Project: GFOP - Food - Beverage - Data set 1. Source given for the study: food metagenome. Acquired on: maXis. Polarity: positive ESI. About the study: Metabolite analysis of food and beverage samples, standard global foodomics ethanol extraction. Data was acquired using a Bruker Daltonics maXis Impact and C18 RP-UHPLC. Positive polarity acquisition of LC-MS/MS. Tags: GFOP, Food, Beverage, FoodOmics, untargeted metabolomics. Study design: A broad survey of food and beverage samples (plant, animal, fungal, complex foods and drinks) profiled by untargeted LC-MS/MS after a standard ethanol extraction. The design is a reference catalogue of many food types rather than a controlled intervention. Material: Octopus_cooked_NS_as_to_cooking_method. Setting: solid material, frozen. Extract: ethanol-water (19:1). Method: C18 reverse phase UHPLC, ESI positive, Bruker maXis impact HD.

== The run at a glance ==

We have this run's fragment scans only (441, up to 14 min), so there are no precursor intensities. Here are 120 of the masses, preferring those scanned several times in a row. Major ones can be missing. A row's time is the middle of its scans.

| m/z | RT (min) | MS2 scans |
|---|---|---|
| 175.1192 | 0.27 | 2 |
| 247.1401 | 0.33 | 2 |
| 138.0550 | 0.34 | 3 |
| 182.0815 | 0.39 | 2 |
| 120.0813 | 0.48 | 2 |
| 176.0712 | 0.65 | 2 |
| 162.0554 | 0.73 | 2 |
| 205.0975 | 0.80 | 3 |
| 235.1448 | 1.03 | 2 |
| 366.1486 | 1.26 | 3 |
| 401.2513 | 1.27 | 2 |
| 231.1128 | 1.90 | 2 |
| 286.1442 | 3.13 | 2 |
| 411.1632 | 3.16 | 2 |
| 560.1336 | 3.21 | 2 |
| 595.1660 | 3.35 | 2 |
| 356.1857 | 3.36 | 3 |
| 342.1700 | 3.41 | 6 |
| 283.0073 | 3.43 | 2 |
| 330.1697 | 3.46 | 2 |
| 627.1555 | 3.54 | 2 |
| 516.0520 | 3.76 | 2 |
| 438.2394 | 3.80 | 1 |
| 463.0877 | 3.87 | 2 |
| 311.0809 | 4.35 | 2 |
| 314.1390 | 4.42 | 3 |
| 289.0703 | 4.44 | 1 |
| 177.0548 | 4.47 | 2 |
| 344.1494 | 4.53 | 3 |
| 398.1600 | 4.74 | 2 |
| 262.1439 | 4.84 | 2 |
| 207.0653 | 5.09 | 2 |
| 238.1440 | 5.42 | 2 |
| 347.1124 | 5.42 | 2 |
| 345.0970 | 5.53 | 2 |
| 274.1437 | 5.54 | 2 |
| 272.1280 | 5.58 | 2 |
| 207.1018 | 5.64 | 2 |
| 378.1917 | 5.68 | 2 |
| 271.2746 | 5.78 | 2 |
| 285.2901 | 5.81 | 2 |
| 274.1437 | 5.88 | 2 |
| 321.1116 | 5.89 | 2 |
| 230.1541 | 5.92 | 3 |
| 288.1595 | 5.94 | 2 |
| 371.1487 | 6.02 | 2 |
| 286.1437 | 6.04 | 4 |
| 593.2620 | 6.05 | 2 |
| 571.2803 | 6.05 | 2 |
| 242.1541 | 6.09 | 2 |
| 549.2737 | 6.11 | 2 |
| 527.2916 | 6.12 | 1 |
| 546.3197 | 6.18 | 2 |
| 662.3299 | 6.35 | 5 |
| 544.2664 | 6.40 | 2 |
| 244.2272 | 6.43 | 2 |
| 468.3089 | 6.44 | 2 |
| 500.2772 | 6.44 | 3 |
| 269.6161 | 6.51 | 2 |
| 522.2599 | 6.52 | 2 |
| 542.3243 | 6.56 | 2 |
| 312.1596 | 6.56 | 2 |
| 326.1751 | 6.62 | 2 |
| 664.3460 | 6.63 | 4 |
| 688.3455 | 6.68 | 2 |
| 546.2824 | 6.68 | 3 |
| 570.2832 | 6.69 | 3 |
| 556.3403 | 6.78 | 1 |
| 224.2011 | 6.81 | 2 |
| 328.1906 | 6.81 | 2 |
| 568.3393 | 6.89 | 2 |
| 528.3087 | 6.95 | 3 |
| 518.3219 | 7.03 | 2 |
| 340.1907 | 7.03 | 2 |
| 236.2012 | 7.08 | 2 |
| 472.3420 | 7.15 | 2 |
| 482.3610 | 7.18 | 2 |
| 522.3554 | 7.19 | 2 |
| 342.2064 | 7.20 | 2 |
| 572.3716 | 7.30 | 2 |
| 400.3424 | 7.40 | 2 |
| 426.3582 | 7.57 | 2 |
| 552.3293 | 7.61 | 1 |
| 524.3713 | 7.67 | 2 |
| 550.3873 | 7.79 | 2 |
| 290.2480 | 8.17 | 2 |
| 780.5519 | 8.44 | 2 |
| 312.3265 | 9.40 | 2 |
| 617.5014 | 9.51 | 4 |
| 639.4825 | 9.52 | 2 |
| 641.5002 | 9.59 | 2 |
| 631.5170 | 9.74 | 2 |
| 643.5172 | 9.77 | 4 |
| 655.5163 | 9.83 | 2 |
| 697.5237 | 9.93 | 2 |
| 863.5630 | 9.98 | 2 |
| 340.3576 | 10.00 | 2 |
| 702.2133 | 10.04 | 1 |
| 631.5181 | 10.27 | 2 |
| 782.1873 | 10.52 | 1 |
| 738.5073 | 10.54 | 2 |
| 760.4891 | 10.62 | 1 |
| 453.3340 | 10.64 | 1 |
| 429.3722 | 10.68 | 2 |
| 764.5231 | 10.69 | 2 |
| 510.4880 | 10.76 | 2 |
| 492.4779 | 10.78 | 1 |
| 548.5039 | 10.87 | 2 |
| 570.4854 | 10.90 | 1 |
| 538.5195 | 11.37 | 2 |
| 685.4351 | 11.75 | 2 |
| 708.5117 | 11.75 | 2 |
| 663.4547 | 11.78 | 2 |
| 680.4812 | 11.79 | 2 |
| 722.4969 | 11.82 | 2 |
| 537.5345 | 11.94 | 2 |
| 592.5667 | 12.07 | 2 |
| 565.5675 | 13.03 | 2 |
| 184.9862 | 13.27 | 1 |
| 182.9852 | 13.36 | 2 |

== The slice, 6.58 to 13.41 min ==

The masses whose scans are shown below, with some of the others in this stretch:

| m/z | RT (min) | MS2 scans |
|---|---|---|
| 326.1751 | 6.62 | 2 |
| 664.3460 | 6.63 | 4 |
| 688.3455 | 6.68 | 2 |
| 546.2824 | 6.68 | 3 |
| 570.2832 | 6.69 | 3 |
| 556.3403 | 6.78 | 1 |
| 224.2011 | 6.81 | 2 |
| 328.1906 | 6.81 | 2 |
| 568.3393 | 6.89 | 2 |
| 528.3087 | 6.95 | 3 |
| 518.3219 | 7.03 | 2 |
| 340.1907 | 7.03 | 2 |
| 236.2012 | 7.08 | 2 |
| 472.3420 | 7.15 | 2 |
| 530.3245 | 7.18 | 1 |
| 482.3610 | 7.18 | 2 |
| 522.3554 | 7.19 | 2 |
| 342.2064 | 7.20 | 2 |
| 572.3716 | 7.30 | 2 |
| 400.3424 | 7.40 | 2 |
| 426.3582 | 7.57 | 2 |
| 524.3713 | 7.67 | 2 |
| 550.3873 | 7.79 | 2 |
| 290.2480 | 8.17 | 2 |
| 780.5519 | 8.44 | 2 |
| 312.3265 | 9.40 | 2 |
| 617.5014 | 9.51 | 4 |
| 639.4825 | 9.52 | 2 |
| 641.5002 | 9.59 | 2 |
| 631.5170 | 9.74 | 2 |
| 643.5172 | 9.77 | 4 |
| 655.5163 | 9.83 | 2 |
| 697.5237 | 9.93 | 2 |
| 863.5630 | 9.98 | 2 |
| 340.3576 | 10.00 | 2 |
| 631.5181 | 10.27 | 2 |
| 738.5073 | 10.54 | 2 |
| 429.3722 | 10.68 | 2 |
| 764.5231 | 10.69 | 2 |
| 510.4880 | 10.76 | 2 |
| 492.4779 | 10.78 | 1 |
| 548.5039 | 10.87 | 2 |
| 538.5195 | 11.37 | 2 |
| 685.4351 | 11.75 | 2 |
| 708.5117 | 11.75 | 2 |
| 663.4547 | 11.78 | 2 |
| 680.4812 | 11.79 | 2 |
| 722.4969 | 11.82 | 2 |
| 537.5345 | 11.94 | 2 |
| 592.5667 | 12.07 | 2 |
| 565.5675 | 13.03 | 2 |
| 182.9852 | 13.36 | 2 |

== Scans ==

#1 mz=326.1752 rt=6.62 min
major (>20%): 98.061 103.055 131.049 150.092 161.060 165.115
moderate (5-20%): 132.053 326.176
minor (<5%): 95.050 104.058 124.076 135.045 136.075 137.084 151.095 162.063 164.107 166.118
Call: Ion formula C20H24NO3+; adduct and structure open. Confidence 1.00.
Assigned peaks: 98.061 C5H8NO+ | 103.055 C8H7+ | 124.076 C7H10NO+ | 131.049 C9H7O+ | 150.092 C9H12NO+ | 161.060 C10H9O2+ | 165.115 C10H15NO+• | 326.176 C20H24NO3+ precursor

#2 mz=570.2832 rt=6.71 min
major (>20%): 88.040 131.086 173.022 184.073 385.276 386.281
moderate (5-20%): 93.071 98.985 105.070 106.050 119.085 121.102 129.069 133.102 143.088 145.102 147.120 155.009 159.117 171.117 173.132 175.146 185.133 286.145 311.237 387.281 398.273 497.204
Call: Likely the lipid LPS 22:6 (C28H44NO9P, [M+H]+). Confidence 0.84.
Assigned peaks: 88.040 C3H6NO2+ | 93.071 C7H9+ | 105.070 C8H9+ | 106.050 C3H8NO3+ | 121.102 C9H13+ | 131.086 C10H11+ | 133.102 C10H13+ | 145.102 C11H13+ | 159.117 C12H15+ | 171.117 C13H15+ | 173.022 C3H10O6P+ | 184.073 C5H15NO4P+ | 185.133 C14H17+ | 286.145 C17H20NO3+ | 385.276 C25H37O3+

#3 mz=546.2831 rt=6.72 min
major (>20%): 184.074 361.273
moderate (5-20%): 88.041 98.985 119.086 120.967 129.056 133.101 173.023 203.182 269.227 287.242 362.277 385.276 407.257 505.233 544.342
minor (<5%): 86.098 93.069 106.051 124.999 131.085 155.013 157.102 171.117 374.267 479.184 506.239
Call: C26H45NO9P+; most likely C26H44NO9P as [M+H]+. No structure assigned. A better scan would help confirm this. Confidence 0.90.
Assigned peaks: 98.985 H4O4P+ | 119.086 C9H11+ | 124.999 C2H6O4P+ | 129.056 C6H9O3+ | 131.085 C10H11+ | 133.101 C10H13+ | 184.074 C5H15NO4P+ | 269.227 C20H29+ | 385.276 C25H37O3+ | 407.257 C20H40O6P+

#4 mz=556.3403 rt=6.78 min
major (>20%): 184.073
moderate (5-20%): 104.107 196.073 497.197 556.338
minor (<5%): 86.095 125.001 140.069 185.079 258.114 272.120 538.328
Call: Lipid: LPC 21:5 (C29H50NO7P, [M+H]+).
Assigned peaks: 104.107 C5H14NO+ | 184.073 C5H15NO4P+ | 196.073 C6H15NO4P+ | 556.338 C29H51NO7P+ precursor

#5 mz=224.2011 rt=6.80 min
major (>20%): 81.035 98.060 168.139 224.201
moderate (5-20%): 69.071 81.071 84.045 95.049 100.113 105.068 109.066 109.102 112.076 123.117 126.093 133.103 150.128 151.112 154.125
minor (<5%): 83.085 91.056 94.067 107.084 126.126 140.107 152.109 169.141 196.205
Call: Likely the lipid FA 10:2 amide of isobutylamine (C14H25NO, [M+H]+). Confidence 0.77.
Assigned peaks: 69.071 C5H9+ | 81.035 C5H5O+ | 81.071 C6H9+ | 83.085 C6H11+ | 84.045 C4H6NO+ | 95.049 C6H7O+ | 98.060 C5H8NO+ | 100.113 C6H14N+ | 109.102 C8H13+ | 112.076 C6H10NO+ | 123.117 C9H15+ | 140.107 C8H14NO+ (loss of C6H12) | 150.128 C10H16N+ (loss of C4H10O) | 151.112 C10H15O+ (loss of C4H11N) | 168.139 C10H18NO+ (loss of C4H8) | 196.205 C13H26N+ (loss of CO) | 224.201 C14H26NO+ precursor

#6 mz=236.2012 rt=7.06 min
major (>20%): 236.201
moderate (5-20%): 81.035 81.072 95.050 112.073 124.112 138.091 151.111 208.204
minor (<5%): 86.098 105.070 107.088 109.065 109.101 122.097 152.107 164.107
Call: Likely the lipid FA 10:2 amide of piperidine (C15H25NO, [M+H]+). Confidence 0.75.
Assigned peaks: 86.098 C5H12N+ | 95.050 C6H7O+ | 105.070 C8H9+ | 109.065 C7H9O+ | 109.101 C8H13+ | 122.097 C8H12N+ | 124.112 C8H14N+ | 138.091 C8H12NO+ (loss of C7H14) | 151.111 C10H15O+ (loss of C5H11N) | 152.107 C9H14NO+ (loss of C6H12) | 164.107 C10H14NO+ (loss of C5H12) | 236.201 C15H26NO+ precursor

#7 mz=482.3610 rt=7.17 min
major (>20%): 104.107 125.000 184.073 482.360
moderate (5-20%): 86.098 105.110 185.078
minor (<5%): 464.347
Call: Likely the lipid LPC O-16:0 (C24H52NO6P, [M+H]+). Confidence 0.74.
Assigned peaks: 104.107 C5H14NO+ | 125.000 C2H6O4P+ | 184.073 C5H15NO4P+ | 482.360 C24H53NO6P+ precursor

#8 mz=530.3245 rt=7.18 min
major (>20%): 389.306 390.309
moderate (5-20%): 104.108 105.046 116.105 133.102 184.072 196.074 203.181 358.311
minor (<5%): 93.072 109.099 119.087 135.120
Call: Ion formula C27H49NO7P+; adduct and structure open. Confidence 1.00.
Assigned peaks: 104.108 C5H14NO+ | 133.102 C10H13+ | 196.074 C6H15NO4P+ | 203.181 C15H23+ | 358.311 C24H40NO+ | 389.306 C25H41O3+

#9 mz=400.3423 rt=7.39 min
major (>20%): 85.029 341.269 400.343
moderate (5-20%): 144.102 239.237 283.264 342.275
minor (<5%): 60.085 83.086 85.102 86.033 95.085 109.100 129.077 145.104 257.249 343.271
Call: Ion formula C23H46NO4+; adduct and structure open. A better scan would help confirm this. Confidence 0.98.
Assigned peaks: 85.029 C4H5O2+ | 144.102 C7H14NO2+ | 239.237 C16H31O+ | 283.264 C18H35O2+ | 341.269 C20H37O4+ (loss of C3H9N) | 400.343 C23H46NO4+ precursor

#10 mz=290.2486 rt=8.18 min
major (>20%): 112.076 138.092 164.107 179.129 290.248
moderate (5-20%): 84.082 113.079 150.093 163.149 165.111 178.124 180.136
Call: A weak lead: FA 14:3 amide of piperidine, C19H31NO, [M+H]+. A better scan would help confirm this. Confidence 0.68.
Assigned peaks: 84.082 C5H10N+ | 112.076 C6H10NO+ | 138.092 C8H12NO+ | 163.149 C12H19+ | 164.107 C10H14NO+ | 290.248 C19H32NO+ precursor

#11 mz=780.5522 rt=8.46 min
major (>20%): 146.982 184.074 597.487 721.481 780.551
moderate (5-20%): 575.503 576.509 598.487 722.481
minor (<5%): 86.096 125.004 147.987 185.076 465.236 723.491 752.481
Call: Ion formula probably C42H80NNaO8P+. Confidence 0.62. Class: Glycerophospholipids.
Assigned peaks: 86.096 C5H12N+ | 146.982 C2H5NaO4P+ | 721.481 C39H71NaO8P+ (loss of C3H9N) | 780.551 C42H80NNaO8P+ precursor

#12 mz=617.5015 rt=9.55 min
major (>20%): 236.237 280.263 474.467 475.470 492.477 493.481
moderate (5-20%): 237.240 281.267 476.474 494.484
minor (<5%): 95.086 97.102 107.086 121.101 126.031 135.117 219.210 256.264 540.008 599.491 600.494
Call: C34H70N2O5P+; most likely C34H69N2O5P as [M+H]+. No structure assigned. Confidence 0.83.
Structure candidates for C34H69N2O5P [M+H]+, most likely first: CCCCCCCCCCCC=CC(O)C(COP(=O)(O)CCN)NC(=O)CCCCCCCCCCCCCCC (in silico), p=0.14 | something else, p=0.86
Assigned peaks: 121.101 C9H13+ | 135.117 C10H15+ | 236.237 C16H30N+ | 280.263 C18H34NO+ | 474.467 C32H60NO+ | 492.477 C32H62NO2+ | 599.491 C34H68N2O4P+ (loss of H2O)

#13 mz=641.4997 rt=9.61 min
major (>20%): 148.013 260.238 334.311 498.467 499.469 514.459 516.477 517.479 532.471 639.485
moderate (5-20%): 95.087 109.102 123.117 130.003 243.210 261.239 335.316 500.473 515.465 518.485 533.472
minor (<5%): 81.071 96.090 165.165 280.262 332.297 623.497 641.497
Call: Low-mass fragments fit 123.117 C9H15+, 109.102 C8H13+.

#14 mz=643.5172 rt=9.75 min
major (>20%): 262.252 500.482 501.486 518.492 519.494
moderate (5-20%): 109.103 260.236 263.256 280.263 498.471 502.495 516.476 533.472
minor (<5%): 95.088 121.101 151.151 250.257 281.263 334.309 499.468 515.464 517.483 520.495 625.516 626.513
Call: [M+H]+ of C36H71N2O5P; a weak lead is CCCCCCCCCC=CCCC=CC(O)C(COP(=O)(O)CCN)NC(=O)CCCCCCCCCCCCCCC or something close to it. Confidence 0.51.
Structure candidates for C36H71N2O5P [M+H]+, most likely first: CCCCCCCCCC=CCCC=CC(O)C(COP(=O)(O)CCN)NC(=O)CCCCCCCCCCCCCCC, p=0.44 | something else, p=0.56
Assigned peaks: 500.482 C34H62NO+ | 518.492 C34H64NO2+ | 533.472 C31H66O4P+

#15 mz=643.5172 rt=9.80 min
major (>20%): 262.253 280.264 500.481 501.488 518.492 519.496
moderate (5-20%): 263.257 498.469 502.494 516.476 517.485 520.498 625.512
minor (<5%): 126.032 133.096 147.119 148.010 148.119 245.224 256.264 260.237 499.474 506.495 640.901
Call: Ion formula C36H72N2O5P+; adduct and structure open.

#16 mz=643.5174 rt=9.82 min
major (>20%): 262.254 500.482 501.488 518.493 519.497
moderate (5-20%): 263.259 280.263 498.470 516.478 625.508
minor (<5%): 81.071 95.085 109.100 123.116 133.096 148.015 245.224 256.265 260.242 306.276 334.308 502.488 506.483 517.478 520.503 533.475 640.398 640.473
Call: [M+H]+ of C36H71N2O5P; a weak lead is CCCCCCCCCC=CCCC=CC(O)C(COP(=O)(O)CCN)NC(=O)CCCCCCCCCCCCCCC or something close to it. Confidence 0.51.
Structure candidates for C36H71N2O5P [M+H]+, most likely first: CCCCCCCCCC=CCCC=CC(O)C(COP(=O)(O)CCN)NC(=O)CCCCCCCCCCCCCCC, p=0.44 | something else, p=0.56
Assigned peaks: 262.254 C18H32N+ | 280.263 C18H34NO+ | 498.470 C34H60NO+ | 516.478 C34H62NO2+ | 518.493 C34H64NO2+ | 625.508 C36H70N2O4P+ (loss of H2O)

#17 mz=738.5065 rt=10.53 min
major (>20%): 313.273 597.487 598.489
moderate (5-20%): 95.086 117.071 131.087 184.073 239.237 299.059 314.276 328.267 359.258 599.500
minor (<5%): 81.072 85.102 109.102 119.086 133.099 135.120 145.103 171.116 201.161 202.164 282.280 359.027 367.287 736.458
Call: Ion formula C41H73NO8P+; adduct and structure open.

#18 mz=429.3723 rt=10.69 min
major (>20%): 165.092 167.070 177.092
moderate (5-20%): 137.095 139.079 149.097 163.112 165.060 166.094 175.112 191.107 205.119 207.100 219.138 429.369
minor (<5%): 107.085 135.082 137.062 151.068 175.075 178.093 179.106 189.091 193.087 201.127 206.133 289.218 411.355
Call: Ion formula probably C29H49O2+. Confidence 0.58.
Assigned peaks: 149.097 C10H13O+ | 163.112 C11H15O+ | 165.092 C10H13O2+ | 175.112 C12H15O+ | 177.092 C11H13O2+ | 189.091 C12H13O2+ | 191.107 C12H15O2+ | 219.138 C14H19O2+ | 429.369 C29H49O2+ precursor

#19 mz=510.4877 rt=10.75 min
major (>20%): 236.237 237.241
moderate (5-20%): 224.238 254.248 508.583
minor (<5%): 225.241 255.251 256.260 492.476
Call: Likely the lipid Cer 32:1;O2 (C32H63NO3, [M+H]+). Confidence 0.84.
Assigned peaks: 224.238 C15H30N+ | 236.237 C16H30N+ | 254.248 C16H32NO+

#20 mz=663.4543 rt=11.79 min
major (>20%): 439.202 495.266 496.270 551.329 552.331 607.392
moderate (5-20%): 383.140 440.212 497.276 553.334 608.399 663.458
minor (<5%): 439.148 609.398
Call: Neutral formula C42H63O4P ([M+H]+); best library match Tris(2,4-di-tert-butylphenyl)phosphate, SMILES CC(C)(C)c1ccc(OP(=O)(Oc2ccc(C(C)(C)C)cc2C(C)(C)C)Oc2ccc(C(C)(C)C)cc2C(C)(C)C)c(C(C)(C)C)c1.
Assigned peaks: 440.212 C26H33O4P+• | 495.266 C30H40O4P+ | 551.329 C34H48O4P+ | 607.392 C38H56O4P+ (loss of C4H8) | 608.399 C38H57O4P+• | 663.458 C42H64O4P+ precursor

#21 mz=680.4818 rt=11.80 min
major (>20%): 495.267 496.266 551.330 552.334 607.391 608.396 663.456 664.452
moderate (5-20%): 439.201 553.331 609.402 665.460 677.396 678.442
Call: Comes out with scan 20, and the two masses fit one molecule, C42H63O4P, as [M+H]+ there and [M+NH4]+ here. The ion is then C42H67NO4P+.
Assigned peaks: 495.267 C30H40O4P+ | 551.330 C34H48O4P+ | 607.391 C38H56O4P+ (loss of C4H11N) | 663.456 C42H64O4P+ (loss of NH3) | 664.452 C41H63NO4P+ (loss of CH4)

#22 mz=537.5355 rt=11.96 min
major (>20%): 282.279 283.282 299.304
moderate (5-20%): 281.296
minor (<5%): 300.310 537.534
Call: [M+H]+ of C34H68N2O2; a weak lead is N-[2-(hexadecanoylamino)ethyl]hexadecanamide, CCCCCCCCCCCCCCCC(=O)NCCNC(=O)CCCCCCCCCCCCCCC or something close to it. Confidence 0.68.
Assigned peaks: 281.296 C18H37N2+ | 282.279 C18H36NO+ | 537.534 C34H69N2O2+ precursor

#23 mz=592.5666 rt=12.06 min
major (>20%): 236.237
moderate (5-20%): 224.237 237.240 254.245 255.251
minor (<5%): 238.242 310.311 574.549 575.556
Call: A weak lead: Cer 38:2;O2, C38H73NO3, [M+H]+. A better scan would help confirm this. Confidence 0.61.
Assigned peaks: 224.237 C15H30N+ | 236.237 C16H30N+

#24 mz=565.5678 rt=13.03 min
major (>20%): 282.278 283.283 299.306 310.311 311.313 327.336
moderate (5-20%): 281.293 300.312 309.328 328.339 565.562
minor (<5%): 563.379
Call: [M+H]+ of C36H72N2O2; a weak lead is N-[2-(hexadecanoylamino)ethyl]octadecanamide, CCCCCCCCCCCCCCCCCC(=O)NCCNC(=O)CCCCCCCCCCCCCCC or something close to it.

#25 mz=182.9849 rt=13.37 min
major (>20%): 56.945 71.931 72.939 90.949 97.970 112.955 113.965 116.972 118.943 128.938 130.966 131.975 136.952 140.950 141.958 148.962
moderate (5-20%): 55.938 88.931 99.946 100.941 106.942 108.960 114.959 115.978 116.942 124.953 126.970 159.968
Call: Likely inorganic or metal-containing ion. Confidence 0.80.

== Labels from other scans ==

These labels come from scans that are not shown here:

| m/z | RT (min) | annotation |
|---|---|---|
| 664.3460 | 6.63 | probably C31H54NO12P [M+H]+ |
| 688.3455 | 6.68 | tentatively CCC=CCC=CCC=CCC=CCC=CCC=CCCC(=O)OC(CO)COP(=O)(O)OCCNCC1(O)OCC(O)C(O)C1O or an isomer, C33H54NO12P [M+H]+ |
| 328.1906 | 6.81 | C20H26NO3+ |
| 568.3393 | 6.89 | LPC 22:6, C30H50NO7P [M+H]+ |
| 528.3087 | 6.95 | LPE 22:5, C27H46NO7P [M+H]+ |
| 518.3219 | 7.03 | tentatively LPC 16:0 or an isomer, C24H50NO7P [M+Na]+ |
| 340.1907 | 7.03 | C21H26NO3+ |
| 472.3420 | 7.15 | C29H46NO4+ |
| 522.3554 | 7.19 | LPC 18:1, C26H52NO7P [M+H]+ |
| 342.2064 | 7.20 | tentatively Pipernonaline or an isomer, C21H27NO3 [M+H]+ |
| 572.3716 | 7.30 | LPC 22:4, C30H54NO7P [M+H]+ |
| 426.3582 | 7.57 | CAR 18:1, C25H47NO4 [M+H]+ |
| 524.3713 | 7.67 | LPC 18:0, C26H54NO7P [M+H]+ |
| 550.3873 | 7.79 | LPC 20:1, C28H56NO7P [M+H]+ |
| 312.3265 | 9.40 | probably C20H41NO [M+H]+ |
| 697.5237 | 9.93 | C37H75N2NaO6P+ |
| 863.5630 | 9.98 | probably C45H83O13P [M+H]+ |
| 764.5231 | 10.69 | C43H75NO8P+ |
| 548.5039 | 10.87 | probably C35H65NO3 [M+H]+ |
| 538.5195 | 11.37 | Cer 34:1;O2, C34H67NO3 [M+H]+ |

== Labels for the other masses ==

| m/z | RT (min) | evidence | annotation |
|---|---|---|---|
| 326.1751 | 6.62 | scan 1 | C20H24NO3+ |
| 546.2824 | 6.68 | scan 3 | probably C26H44NO9P [M+H]+ |
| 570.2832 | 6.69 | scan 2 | likely LPS 22:6, C28H44NO9P [M+H]+ |
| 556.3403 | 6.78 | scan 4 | LPC 21:5, C29H50NO7P [M+H]+ |
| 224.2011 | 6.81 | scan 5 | likely FA 10:2 amide of isobutylamine, C14H25NO [M+H]+ |
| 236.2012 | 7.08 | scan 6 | likely FA 10:2 amide of piperidine, C15H25NO [M+H]+ |
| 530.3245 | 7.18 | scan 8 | C27H49NO7P+ |
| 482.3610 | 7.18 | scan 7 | likely LPC O-16:0, C24H52NO6P [M+H]+ |
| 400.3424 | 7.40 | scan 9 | probably C23H46NO4+ |
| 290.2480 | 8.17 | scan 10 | tentatively FA 14:3 amide of piperidine, C19H31NO [M+H]+ |
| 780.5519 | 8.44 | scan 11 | tentatively C42H80NNaO8P+ |
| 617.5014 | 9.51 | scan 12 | probably C34H69N2O5P [M+H]+ |
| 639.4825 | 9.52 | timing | probably [M+Na]+ of the molecule that gives 617.5014 (C34H69N2O5P) |
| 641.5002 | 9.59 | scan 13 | unknown |
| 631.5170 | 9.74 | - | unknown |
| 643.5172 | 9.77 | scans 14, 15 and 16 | tentatively CCCCCCCCCC=CCCC=CC(O)C(COP(=O)(O)CCN)NC(=O)CCCCCCCCCCCCCCC or an isomer, C36H71N2O5P [M+H]+ |
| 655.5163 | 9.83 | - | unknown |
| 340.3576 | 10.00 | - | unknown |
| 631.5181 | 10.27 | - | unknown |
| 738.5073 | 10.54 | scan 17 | probably C41H73NO8P+ |
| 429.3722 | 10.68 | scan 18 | tentatively C29H49O2+ |
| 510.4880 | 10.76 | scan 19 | likely Cer 32:1;O2, C32H63NO3 [M+H]+ |
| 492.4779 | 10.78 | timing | probably [M+H-H2O]+ of the molecule that gives 510.4880 (likely Cer 32:1;O2) |
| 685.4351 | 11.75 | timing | probably [M+Na]+ of the molecule that gives 663.4547 (putatively Tris(2,4-di-tert-butylphenyl)phosphate), usually a lab contaminant |
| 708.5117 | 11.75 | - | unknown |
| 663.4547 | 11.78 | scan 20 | putatively Tris(2,4-di-tert-butylphenyl)phosphate, C42H63O4P [M+H]+, usually a lab contaminant |
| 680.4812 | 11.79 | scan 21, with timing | probably [M+NH4]+ of the molecule that gives 663.4547 (putatively Tris(2,4-di-tert-butylphenyl)phosphate), usually a lab contaminant |
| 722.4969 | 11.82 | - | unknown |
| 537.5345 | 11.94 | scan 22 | tentatively N-[2-(hexadecanoylamino)ethyl]hexadecanamide or an isomer, C34H68N2O2 [M+H]+, usually a lab contaminant |
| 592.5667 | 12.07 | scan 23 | tentatively Cer 38:2;O2, C38H73NO3 [M+H]+ |
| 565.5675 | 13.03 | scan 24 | tentatively N-[2-(hexadecanoylamino)ethyl]octadecanamide or an isomer, C36H72N2O2 [M+H]+, usually a lab contaminant |
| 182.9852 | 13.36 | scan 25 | probably an inorganic or metal-containing ion |

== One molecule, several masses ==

- At 9.51 min, 2 masses probably come from one molecule, C34H69N2O5P: 617.5014 [M+H]+ and 639.4825 [M+Na]+.
- At 10.76 min, 2 masses probably come from one molecule, likely Cer 32:1;O2 (C32H63NO3): 510.4880 [M+H]+ and 492.4779 [M+H-H2O]+.
- At 11.78 min, 3 masses probably come from one molecule, putatively Tris(2,4-di-tert-butylphenyl)phosphate (C42H63O4P), usually a lab contaminant: 663.4547 [M+H]+, 685.4351 [M+Na]+ and 680.4812 [M+NH4]+.